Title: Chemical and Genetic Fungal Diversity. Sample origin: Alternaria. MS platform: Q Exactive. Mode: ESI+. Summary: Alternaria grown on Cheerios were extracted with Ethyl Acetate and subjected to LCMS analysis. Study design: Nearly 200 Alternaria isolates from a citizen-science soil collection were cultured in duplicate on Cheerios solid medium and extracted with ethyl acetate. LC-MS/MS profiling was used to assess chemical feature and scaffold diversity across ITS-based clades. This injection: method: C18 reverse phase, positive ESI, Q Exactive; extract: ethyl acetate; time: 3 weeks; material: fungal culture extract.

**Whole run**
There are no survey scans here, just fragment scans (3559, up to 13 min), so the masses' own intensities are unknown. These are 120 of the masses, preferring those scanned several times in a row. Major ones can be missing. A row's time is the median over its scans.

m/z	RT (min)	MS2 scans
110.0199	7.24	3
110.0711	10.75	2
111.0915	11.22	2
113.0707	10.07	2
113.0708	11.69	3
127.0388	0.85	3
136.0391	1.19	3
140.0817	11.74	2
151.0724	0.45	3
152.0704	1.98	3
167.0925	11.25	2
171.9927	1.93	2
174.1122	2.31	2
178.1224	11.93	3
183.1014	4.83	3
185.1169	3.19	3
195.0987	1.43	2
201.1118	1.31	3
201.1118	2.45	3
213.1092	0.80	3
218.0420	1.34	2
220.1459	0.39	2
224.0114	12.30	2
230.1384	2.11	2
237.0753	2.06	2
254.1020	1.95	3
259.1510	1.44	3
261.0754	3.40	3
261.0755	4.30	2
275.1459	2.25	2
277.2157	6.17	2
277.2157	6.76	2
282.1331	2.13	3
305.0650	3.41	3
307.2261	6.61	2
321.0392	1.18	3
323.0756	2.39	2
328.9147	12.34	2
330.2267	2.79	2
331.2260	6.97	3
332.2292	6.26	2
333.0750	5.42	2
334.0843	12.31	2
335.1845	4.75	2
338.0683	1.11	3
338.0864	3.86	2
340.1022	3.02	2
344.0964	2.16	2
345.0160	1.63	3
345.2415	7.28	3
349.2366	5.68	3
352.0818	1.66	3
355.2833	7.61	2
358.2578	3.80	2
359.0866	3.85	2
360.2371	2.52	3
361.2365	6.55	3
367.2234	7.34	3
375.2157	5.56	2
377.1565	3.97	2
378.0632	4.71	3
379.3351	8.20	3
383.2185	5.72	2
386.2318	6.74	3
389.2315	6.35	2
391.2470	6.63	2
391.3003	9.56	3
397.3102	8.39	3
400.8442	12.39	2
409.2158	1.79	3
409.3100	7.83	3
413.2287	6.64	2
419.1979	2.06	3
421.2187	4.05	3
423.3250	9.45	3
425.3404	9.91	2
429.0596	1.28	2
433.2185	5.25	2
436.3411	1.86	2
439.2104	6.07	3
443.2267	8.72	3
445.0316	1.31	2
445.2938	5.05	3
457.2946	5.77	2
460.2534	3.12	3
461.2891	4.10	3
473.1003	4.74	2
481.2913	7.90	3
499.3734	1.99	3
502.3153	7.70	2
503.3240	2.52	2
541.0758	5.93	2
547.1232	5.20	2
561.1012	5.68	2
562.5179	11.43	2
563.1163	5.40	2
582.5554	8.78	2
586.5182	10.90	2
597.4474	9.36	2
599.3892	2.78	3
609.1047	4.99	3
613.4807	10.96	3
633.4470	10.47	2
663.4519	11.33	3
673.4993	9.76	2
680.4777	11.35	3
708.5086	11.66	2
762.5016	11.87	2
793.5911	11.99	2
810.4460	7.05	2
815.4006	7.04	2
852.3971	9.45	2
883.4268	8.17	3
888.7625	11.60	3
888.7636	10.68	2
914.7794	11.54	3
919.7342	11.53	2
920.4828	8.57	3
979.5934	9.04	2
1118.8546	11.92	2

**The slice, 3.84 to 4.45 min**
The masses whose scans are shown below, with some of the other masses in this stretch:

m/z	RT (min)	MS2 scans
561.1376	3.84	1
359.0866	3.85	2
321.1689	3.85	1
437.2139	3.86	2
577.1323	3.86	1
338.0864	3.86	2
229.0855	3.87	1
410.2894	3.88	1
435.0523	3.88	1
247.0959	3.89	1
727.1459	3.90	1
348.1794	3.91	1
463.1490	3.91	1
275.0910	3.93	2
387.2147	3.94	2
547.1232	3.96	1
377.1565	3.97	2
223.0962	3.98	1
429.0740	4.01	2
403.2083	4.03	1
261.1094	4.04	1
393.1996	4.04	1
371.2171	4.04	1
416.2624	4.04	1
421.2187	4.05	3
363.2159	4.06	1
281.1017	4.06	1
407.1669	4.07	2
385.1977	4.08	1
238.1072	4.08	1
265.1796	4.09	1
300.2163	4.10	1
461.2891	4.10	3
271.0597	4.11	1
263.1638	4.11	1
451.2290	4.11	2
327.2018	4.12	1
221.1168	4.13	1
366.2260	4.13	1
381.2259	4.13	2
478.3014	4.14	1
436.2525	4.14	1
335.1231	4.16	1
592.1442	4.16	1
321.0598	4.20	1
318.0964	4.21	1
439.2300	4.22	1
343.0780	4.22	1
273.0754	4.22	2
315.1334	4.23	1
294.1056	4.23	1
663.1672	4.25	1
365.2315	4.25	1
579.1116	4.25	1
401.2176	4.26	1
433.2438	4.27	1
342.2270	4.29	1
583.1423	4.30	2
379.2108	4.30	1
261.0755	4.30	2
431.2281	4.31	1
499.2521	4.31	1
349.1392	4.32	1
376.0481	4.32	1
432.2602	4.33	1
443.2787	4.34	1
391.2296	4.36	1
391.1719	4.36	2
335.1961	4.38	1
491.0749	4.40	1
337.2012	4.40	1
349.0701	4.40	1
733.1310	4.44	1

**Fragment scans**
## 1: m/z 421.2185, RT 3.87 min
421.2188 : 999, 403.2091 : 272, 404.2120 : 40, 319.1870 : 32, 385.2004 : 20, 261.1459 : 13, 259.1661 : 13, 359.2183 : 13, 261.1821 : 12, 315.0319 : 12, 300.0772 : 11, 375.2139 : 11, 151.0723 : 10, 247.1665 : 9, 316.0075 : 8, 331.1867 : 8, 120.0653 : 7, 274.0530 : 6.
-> C21H34NaO7+; most likely C21H34O7 as [M+Na]+. No structure assigned.
Annotated peaks: 421.2188 C21H34NaO7+ precursor; 403.2091 C21H32NaO6+; 359.2183 C20H32NaO4+; 319.1870 C17H28NaO4+; 261.1821 C15H26NaO2+; 261.1459 C14H22NaO3+; 259.1661 C15H24NaO2+

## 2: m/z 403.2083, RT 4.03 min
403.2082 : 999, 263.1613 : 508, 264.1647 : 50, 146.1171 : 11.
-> C21H32NaO6+; most likely C21H32O6 as [M+Na]+. No structure assigned.
Structure candidates for C21H32O6 [M+Na]+, most likely first: Tricycloalterfurene C, CC(=CC1CC2(C)OC3=C(CC2O1)C(=O)CCC3O)CCC(O)C(C)(C)O: 14%; Tricycloalterfurene D, CC(=CC1CC2(C)OC3=C(CC2O1)C(=O)C(O)CC3)CCC(O)C(C)(C)O: 13%; CC1CC(=O)C2=C(O1)OC1(C)CCC3(O)C(C)(C)C(O)CC(O)C3(C)C1C2: 6%; none of these: 67%
Annotated peaks: 403.2082 C21H32NaO6+ precursor; 263.1613 C14H24NaO3+

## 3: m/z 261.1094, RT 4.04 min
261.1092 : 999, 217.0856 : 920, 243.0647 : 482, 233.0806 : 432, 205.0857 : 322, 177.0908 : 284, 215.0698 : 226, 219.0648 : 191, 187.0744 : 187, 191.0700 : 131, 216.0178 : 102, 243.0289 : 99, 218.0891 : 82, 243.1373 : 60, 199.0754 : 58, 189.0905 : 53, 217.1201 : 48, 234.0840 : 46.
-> Likely calcium adduct ion: CaC7H22N2O4Na+.

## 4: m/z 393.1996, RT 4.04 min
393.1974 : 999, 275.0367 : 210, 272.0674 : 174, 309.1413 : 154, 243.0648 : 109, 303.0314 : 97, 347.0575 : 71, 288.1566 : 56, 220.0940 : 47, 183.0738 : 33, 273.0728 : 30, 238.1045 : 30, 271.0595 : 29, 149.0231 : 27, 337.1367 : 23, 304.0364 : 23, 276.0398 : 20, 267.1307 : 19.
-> Tentative composition C18H30N2NaO6+. This scan alone may not settle the call.

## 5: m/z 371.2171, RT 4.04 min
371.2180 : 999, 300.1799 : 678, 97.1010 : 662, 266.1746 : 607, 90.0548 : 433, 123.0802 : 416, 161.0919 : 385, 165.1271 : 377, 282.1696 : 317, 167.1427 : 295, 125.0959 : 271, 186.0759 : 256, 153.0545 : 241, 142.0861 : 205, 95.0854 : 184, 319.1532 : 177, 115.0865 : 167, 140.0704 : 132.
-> Tentative composition C18H31N2O6+. This ion alone may not settle the call.
Annotated peaks: 371.2180 C18H31N2O6+ precursor; 300.1799 C15H26NO5+; 282.1696 C15H24NO4+; 266.1746 C15H24NO3+; 186.0759 C8H12NO4+; 167.1427 C11H19O+; 165.1271 C11H17O+; 161.0919 C6H13N2O3+; 153.0545 C8H9O3+; 142.0861 C7H12NO2+; 140.0704 C7H10NO2+; 125.0959 C8H13O+; 123.0802 C8H11O+; 115.0865 C5H11N2O+; 97.1010 C7H13+; 95.0854 C7H11+; 90.0548 C3H8NO2+

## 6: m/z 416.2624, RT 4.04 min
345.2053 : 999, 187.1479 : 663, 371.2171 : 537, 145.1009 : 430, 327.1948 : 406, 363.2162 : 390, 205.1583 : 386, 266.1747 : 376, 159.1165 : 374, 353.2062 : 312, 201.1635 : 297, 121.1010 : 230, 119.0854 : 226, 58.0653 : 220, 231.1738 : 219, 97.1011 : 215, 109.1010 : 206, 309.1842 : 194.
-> Elutes with scan 1, and together they fit one molecule, C21H34O7, as [M+Na]+ there and [M+NH4]+ here. So this ion is probably C21H38NO7+.
Annotated peaks: 363.2162 C21H31O5+; 345.2053 C21H29O4+; 327.1948 C21H27O3+; 266.1747 C15H24NO3+; 205.1583 C14H21O+; 201.1635 C15H21+; 187.1479 C14H19+; 159.1165 C12H15+; 145.1009 C11H13+; 121.1010 C9H13+; 119.0854 C9H11+; 109.1010 C8H13+; 97.1011 C7H13+

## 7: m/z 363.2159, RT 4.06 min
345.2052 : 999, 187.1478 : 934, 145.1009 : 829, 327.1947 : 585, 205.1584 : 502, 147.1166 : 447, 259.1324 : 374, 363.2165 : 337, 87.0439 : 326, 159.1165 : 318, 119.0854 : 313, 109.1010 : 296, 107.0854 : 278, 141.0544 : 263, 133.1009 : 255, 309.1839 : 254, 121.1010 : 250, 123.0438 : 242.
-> Ion formula C21H31O5+; adduct and structure open.
Annotated peaks: 363.2165 C21H31O5+ precursor; 345.2052 C21H29O4+; 327.1947 C21H27O3+; 309.1839 C21H25O2+; 259.1324 C16H19O3+; 205.1584 C14H21O+; 187.1478 C14H19+; 159.1165 C12H15+; 147.1166 C11H15+; 145.1009 C11H13+; 141.0544 C7H9O3+; 133.1009 C10H13+; 123.0438 C7H7O2+; 121.1010 C9H13+; 119.0854 C9H11+; 109.1010 C8H13+; 107.0854 C8H11+; 87.0439 C4H7O2+

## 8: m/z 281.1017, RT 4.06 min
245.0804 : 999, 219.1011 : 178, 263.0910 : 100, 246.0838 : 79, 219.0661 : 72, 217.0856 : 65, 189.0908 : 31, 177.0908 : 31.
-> C14H17O6+; most likely C14H16O6 as [M+H]+. No structure assigned.
Annotated peaks: 263.0910 C14H15O5+; 245.0804 C14H13O4+; 219.1011 C13H15O3+; 217.0856 C13H13O3+

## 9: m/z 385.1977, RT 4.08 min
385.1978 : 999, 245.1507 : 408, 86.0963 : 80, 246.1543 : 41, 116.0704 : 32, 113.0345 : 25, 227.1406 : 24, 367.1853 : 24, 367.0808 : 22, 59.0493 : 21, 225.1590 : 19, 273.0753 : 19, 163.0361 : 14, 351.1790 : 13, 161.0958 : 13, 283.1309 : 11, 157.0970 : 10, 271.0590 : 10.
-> Candidate ion formulas, none certain: C19H25N6O3+, score 0.74. Top candidate: [M+H]+ of C19H24N6O3. If C19H25N6O3+: fragments: 245.1507 C12H17N6+, 225.1590 C12H21N2O2+, 116.0704 C5H10NO2+, 113.0345 C4H5N2O2+, 86.0963 C5H12N+, 59.0493 C3H7O+.

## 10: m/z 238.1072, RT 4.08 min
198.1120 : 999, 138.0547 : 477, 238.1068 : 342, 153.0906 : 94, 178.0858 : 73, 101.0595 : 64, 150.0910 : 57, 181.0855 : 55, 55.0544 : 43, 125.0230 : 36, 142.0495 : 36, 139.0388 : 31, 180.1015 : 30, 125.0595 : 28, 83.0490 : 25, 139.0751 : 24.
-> C12H16NO4+; most likely C12H16NO4 as [M]+. No structure assigned.
Structure candidates for C12H16NO4 [M]+, most likely first: COC(=O)c1ccc[n+](CCCCC(=O)O)c1 (in silico): 12%; none of these: 88%
Annotated peaks: 238.1068 C12H16NO4+ precursor; 181.0855 C10H13O3+; 178.0858 C10H12NO2+; 153.0906 C9H13O2+; 150.0910 C9H12NO+; 138.0547 C7H8NO2+; 101.0595 C5H9O2+; 55.0544 C4H7+

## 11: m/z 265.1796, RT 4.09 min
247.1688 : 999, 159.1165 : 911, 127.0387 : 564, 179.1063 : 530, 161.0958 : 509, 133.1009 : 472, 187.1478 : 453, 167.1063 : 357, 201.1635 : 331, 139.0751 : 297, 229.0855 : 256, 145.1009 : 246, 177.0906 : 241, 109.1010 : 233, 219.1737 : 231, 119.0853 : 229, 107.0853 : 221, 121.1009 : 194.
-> Ion formula C16H25O3+; adduct and structure open.
Annotated peaks: 247.1688 C16H23O2+; 219.1737 C15H23O+; 201.1635 C15H21+; 187.1478 C14H19+; 179.1063 C11H15O2+; 177.0906 C11H13O2+; 167.1063 C10H15O2+; 161.0958 C11H13O+; 159.1165 C12H15+; 145.1009 C11H13+; 139.0751 C8H11O2+; 133.1009 C10H13+; 127.0387 C6H7O3+; 121.1009 C9H13+; 119.0853 C9H11+; 109.1010 C8H13+; 107.0853 C8H11+

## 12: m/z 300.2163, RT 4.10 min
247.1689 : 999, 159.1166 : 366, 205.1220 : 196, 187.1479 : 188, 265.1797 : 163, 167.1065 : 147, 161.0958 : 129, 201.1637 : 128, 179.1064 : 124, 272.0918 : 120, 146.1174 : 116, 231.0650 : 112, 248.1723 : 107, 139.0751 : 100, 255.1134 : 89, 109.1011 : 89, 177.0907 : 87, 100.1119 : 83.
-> C16H30NO4+; most likely C16H26O4 as [M+NH4]+. No structure assigned.
Structure candidates for C16H26O4 [M+NH4]+, most likely first: CC12CCC3C(C)(C)C(O)CC(O)C3(C)C1CC(=O)O2: 11%; CC12CC(O)C3C(C)(C)C(O)CCC3(C)C1CC(=O)O2: 6%; none of these: 83%
Annotated peaks: 265.1797 C16H25O3+; 247.1689 C16H23O2+; 205.1220 C13H17O2+; 201.1637 C15H21+; 187.1479 C14H19+; 167.1065 C10H15O2+; 161.0958 C11H13O+; 159.1166 C12H15+; 139.0751 C8H11O2+; 109.1011 C8H13+

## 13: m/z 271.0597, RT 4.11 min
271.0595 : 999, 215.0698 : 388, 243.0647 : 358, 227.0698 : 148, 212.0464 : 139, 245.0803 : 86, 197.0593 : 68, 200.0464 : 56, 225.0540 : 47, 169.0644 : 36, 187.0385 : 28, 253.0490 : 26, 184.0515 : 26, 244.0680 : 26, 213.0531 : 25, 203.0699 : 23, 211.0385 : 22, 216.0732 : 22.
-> Ion formula C15H11O5+; adduct and structure open.
Annotated peaks: 271.0595 C15H11O5+ precursor; 253.0490 C15H9O4+; 243.0647 C14H11O4+; 227.0698 C14H11O3+; 225.0540 C14H9O3+; 215.0698 C13H11O3+; 212.0464 C13H8O3+•; 211.0385 C13H7O3+; 200.0464 C12H8O3+•; 197.0593 C13H9O2+; 187.0385 C11H7O3+; 169.0644 C12H9O+

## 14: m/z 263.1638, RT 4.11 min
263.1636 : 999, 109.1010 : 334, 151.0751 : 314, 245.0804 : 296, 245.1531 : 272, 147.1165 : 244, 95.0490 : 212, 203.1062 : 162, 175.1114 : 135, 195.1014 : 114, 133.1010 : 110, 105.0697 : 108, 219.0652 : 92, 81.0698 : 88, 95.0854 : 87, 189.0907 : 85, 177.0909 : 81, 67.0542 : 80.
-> Ion formula C16H23O3+; adduct and structure open.
Structure candidates for C16H24O4 [M+H-H2O]+, most likely first: CC1CCCC=CC2CC(O)CC2C(O)C=CC(=O)O1: 28%; none of these: 72%
Annotated peaks: 263.1636 C16H23O3+ precursor; 245.1531 C16H21O2+; 203.1062 C13H15O2+; 195.1014 C11H15O3+; 189.0907 C12H13O2+; 177.0909 C11H13O2+; 175.1114 C12H15O+; 151.0751 C9H11O2+; 147.1165 C11H15+; 133.1010 C10H13+; 109.1010 C8H13+; 105.0697 C8H9+; 95.0854 C7H11+; 95.0490 C6H7O+; 81.0698 C6H9+; 67.0542 C5H7+

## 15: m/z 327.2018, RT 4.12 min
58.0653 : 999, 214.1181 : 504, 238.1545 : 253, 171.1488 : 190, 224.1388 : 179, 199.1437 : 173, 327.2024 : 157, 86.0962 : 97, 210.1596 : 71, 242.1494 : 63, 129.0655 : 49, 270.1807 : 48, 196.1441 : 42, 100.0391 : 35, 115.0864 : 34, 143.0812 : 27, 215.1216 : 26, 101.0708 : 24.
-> C15H27N4O4+; most likely C15H26N4O4 as [M+H]+. No structure assigned.
Annotated peaks: 327.2024 C15H27N4O4+ precursor; 270.1807 C13H24N3O3+; 242.1494 C11H20N3O3+; 238.1545 C12H20N3O2+; 224.1388 C11H18N3O2+; 214.1181 C9H16N3O3+; 210.1596 C11H20N3O+; 199.1437 C10H19N2O2+; 196.1441 C10H18N3O+; 171.1488 C9H19N2O+; 129.0655 C5H9N2O2+; 86.0962 C5H12N+; 58.0653 C3H8N+

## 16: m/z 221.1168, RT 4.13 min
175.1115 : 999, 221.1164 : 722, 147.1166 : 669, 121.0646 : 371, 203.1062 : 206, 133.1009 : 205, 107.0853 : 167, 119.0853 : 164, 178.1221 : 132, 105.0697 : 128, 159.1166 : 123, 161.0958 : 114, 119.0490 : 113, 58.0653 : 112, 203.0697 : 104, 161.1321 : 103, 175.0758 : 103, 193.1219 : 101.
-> Ion formula C13H17O3+; adduct and structure open.
Annotated peaks: 221.1164 C13H17O3+ precursor; 203.1062 C13H15O2+; 193.1219 C12H17O2+; 175.1115 C12H15O+; 175.0758 C11H11O2+; 161.0958 C11H13O+; 159.1166 C12H15+; 147.1166 C11H15+; 133.1009 C10H13+; 121.0646 C8H9O+; 119.0853 C9H11+; 119.0490 C8H7O+; 107.0853 C8H11+; 105.0697 C8H9+

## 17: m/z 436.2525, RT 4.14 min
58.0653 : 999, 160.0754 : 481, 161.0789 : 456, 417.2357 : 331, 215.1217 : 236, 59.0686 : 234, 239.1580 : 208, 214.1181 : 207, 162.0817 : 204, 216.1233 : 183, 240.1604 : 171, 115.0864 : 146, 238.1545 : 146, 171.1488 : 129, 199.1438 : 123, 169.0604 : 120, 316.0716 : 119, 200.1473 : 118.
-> Small ions: 171.1488 C9H19N2O+, 169.0604 C7H9N2O3+, 115.0864 C5H11N2O+, 58.0653 C3H8N+.

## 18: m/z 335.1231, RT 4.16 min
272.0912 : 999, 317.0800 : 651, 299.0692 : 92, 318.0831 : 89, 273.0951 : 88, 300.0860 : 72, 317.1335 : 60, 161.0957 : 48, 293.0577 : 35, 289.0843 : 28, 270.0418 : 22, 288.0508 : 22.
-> Ion formula C16H19N2O6+; adduct and structure open. This ion alone may not settle the call.
Annotated peaks: 300.0860 C16H14NO5+; 272.0912 C15H14NO4+; 161.0957 C11H13O+

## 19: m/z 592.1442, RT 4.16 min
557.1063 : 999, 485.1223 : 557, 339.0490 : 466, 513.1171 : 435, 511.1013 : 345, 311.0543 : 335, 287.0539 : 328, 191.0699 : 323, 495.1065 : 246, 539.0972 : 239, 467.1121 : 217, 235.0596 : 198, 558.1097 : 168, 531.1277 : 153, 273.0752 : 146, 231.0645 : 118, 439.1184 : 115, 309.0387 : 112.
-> C30H26NO12+; most likely C30H22O12 as [M+NH4]+. No structure assigned.
Annotated peaks: 557.1063 C30H21O11+; 539.0972 C30H19O10+; 531.1277 C29H23O10+; 513.1171 C29H21O9+; 511.1013 C29H19O9+; 495.1065 C29H19O8+; 485.1223 C28H21O8+; 467.1121 C28H19O7+; 339.0490 C18H11O7+; 311.0543 C17H11O6+; 309.0387 C17H9O6+; 287.0539 C15H11O6+; 273.0752 C15H13O5+; 235.0596 C12H11O5+; 231.0645 C13H11O4+; 191.0699 C11H11O3+

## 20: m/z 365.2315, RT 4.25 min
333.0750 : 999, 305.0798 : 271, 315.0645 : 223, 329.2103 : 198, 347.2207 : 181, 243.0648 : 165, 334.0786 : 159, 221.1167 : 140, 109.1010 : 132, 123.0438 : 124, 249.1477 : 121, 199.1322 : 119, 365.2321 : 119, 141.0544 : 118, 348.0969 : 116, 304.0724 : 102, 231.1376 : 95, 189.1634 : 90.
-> C21H33O5+; most likely C21H32O5 as [M+H]+. No structure assigned. Some main peaks are unassigned, so the spectrum may be mixed.

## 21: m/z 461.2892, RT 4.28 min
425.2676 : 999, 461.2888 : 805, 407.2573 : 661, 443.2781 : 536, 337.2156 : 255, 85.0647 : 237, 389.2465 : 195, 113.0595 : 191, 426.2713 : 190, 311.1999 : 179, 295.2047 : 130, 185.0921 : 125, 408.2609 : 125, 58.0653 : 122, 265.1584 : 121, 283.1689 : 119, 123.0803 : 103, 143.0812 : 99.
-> C27H41O6+; most likely C27H40O6 as [M+H]+. No structure assigned.
Annotated peaks: 461.2888 C27H41O6+ precursor; 443.2781 C27H39O5+; 425.2676 C27H37O4+; 407.2573 C27H35O3+; 389.2465 C27H33O2+; 311.1999 C21H27O2+; 295.2047 C21H27O+; 283.1689 C19H23O2+; 123.0803 C8H11O+; 113.0595 C6H9O2+; 85.0647 C5H9O+

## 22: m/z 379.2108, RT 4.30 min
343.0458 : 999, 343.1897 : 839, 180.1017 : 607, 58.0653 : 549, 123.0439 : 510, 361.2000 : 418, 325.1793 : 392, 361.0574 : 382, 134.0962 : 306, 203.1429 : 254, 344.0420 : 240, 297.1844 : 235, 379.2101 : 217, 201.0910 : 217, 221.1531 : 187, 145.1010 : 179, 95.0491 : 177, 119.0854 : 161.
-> C21H31O6+; most likely C21H30O6 as [M+H]+. No structure assigned.
Annotated peaks: 379.2101 C21H31O6+ precursor; 361.2000 C21H29O5+; 343.1897 C21H27O4+; 325.1793 C21H25O3+; 297.1844 C20H25O2+; 221.1531 C14H21O2+; 203.1429 C14H19O+; 201.0910 C13H13O2+; 145.1010 C11H13+; 123.0439 C7H7O2+; 119.0854 C9H11+; 95.0491 C6H7O+

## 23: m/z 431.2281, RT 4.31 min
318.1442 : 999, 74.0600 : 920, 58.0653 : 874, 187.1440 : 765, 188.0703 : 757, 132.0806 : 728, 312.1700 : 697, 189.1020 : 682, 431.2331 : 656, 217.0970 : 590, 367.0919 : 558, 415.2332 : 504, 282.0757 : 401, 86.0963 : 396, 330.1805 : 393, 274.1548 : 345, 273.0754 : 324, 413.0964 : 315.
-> Candidate ion formulas, none certain: C22H31N4O5+, score 0.73. Top candidate: [M+H]+ of C22H30N4O5. If C22H31N4O5+: assigned product ions: 330.1805 C18H24N3O3+, 318.1442 C16H20N3O4+, 312.1700 C18H22N3O2+, 274.1548 C15H20N3O2+, 273.0754 C15H13O5+, 217.0970 C12H13N2O2+, 189.1020 C11H13N2O+, 188.0703 C11H10NO2+, 187.1440 C9H19N2O2+, 132.0806 C9H10N+, 86.0963 C5H12N+, 74.0600 C3H8NO+, 58.0653 C3H8N+. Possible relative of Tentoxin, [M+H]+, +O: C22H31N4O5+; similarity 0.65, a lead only.

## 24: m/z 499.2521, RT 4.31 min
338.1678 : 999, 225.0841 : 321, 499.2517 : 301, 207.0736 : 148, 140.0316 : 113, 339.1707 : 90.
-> Tentative composition C24H36N4NaO6+.
Annotated peaks: 499.2517 C24H36N4NaO6+ precursor; 338.1678 C14H25N3NaO5+; 225.0841 C8H14N2NaO4+; 207.0736 C8H12N2NaO3+; 140.0316 C4H7NNaO3+

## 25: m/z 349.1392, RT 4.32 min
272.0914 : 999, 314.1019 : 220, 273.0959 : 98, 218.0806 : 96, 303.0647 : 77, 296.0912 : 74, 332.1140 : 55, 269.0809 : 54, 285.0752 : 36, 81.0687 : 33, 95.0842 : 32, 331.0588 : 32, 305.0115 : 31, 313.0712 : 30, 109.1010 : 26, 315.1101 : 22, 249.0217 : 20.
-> Tentative composition C17H21N2O6+.
Annotated peaks: 314.1019 C17H16NO5+; 296.0912 C17H14NO4+; 272.0914 C15H14NO4+; 269.0809 C16H13O4+; 218.0806 C12H12NO3+

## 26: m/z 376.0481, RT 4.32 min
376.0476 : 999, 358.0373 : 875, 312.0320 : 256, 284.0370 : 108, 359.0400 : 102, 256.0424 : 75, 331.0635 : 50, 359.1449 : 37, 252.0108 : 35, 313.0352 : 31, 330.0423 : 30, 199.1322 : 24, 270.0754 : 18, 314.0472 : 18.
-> C17H14NO7S+; most likely C17H13NO7S as [M+H]+. No structure assigned.
Annotated peaks: 376.0476 C17H14NO7S+ precursor; 358.0373 C17H12NO6S+; 312.0320 C16H10NO4S+; 284.0370 C15H10NO3S+; 256.0424 C14H10NO2S+

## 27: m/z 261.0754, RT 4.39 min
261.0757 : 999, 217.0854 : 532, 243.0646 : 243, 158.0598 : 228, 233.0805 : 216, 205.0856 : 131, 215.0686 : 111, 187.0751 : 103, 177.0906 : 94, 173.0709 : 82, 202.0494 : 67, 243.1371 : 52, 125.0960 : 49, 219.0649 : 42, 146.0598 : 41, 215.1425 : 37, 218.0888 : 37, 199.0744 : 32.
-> C14H13O5+; most likely C14H12O5 as [M+H]+. No structure assigned.
Structure candidates, most likely first: 1-deoxyrubralactone, COc1cc(O)c2c(=O)oc3c(c2c1)C(C)CC3=O as [M+H]+: 18%; Alternarienonic acid, COc1cc(O)c(C(=O)O)c(C2=C(C)CC(O)C2=O)c1 as [M+H-H2O]+: 7%; none of these: 75%
Annotated peaks: 261.0757 C14H13O5+ precursor; 243.0646 C14H11O4+; 233.0805 C13H13O4+; 219.0649 C12H11O4+; 217.0854 C13H13O3+; 205.0856 C12H13O3+; 199.0744 C13H11O2+; 187.0751 C12H11O2+; 177.0906 C11H13O2+

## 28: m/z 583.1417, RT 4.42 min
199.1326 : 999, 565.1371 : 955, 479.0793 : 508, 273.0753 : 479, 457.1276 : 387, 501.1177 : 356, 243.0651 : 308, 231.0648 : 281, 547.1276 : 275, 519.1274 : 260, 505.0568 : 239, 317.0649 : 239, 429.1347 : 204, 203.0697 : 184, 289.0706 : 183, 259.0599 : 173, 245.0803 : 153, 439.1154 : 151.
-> C29H27O13+; most likely C29H26O13 as [M+H]+. No structure assigned.

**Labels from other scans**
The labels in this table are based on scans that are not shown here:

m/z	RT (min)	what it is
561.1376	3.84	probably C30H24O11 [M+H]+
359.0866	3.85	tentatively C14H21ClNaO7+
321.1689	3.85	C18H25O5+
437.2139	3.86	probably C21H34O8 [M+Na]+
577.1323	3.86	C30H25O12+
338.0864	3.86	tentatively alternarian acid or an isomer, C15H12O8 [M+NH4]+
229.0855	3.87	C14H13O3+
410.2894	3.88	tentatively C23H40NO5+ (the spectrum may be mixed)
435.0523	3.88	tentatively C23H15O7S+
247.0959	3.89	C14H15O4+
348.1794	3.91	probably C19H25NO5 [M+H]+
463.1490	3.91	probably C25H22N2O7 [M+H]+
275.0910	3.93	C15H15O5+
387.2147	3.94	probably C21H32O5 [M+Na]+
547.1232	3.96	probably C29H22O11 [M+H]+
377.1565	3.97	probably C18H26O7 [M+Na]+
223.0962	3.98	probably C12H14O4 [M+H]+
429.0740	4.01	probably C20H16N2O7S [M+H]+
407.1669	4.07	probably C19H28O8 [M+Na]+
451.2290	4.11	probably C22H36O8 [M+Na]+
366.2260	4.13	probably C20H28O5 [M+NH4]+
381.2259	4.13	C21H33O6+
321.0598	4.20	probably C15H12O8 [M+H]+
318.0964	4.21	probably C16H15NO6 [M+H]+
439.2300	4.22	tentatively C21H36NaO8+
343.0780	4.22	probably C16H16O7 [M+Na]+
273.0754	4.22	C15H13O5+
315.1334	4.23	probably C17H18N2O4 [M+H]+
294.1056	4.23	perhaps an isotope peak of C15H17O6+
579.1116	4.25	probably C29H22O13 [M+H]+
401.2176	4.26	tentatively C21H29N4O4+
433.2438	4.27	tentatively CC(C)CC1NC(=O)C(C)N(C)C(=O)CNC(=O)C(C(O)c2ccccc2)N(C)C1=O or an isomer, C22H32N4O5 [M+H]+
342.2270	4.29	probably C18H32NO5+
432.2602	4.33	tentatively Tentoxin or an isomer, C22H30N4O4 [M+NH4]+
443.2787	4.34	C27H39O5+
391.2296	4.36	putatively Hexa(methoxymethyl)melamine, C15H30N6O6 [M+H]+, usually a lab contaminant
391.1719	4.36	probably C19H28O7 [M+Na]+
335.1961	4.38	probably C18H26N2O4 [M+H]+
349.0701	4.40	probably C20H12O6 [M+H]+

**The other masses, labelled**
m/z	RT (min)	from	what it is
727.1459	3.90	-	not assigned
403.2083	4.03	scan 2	probably C21H32O6 [M+Na]+
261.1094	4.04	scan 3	probably a calcium adduct ion
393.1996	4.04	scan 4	tentatively C18H30N2NaO6+
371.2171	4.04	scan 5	tentatively C18H31N2O6+
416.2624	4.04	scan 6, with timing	probably [M+NH4]+ of the molecule that gives 421.2187 (C21H34O7)
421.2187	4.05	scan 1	probably C21H34O7 [M+Na]+
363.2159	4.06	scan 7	C21H31O5+
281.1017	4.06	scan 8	probably C14H16O6 [M+H]+
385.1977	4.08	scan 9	not assigned
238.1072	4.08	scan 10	probably C12H16NO4 [M]+
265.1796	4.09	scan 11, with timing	probably [M+H-H2O]+ of the molecule that gives 300.2163 (C16H26O4)
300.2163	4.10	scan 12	probably C16H26O4 [M+NH4]+
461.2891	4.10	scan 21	probably C27H40O6 [M+H]+
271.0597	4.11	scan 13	C15H11O5+
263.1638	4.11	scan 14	C16H23O3+
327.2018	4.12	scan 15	probably C15H26N4O4 [M+H]+
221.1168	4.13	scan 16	C13H17O3+
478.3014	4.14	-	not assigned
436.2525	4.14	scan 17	not assigned
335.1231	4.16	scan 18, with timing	probably [M+NH4]+ of the molecule that gives 318.0964 (C16H15NO6)
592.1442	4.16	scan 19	probably C30H22O12 [M+NH4]+
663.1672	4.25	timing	probably [2M+Na]+ of the molecule that gives 343.0780 (C16H16O7)
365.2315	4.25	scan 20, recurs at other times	probably C21H32O5 [M+H]+ (the spectrum may be mixed) (perhaps background, or a peak's tail)
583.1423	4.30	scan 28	probably C29H26O13 [M+H]+
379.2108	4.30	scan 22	probably C21H30O6 [M+H]+
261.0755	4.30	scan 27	probably C14H12O5 [M+H]+
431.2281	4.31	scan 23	not assigned
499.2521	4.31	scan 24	tentatively C24H36N4NaO6+
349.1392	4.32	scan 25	tentatively C17H21N2O6+
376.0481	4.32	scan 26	probably C17H13NO7S [M+H]+
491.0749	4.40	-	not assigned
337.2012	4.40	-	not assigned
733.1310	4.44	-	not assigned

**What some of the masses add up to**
- At 4.05 min, 2 masses probably come from one molecule, C21H34O7: 421.2187 [M+Na]+ and 416.2624 [M+NH4]+.
- At 4.10 min, 2 masses probably come from one molecule, C16H26O4: 300.2163 [M+NH4]+ and 265.1796 [M+H-H2O]+.
- At 4.21 min, 2 masses probably come from one molecule, C16H15NO6: 318.0964 [M+H]+ and 335.1231 [M+NH4]+.
- At 4.22 min, 2 masses probably come from one molecule, C16H16O7: 343.0780 [M+Na]+ and 663.1672 [2M+Na]+.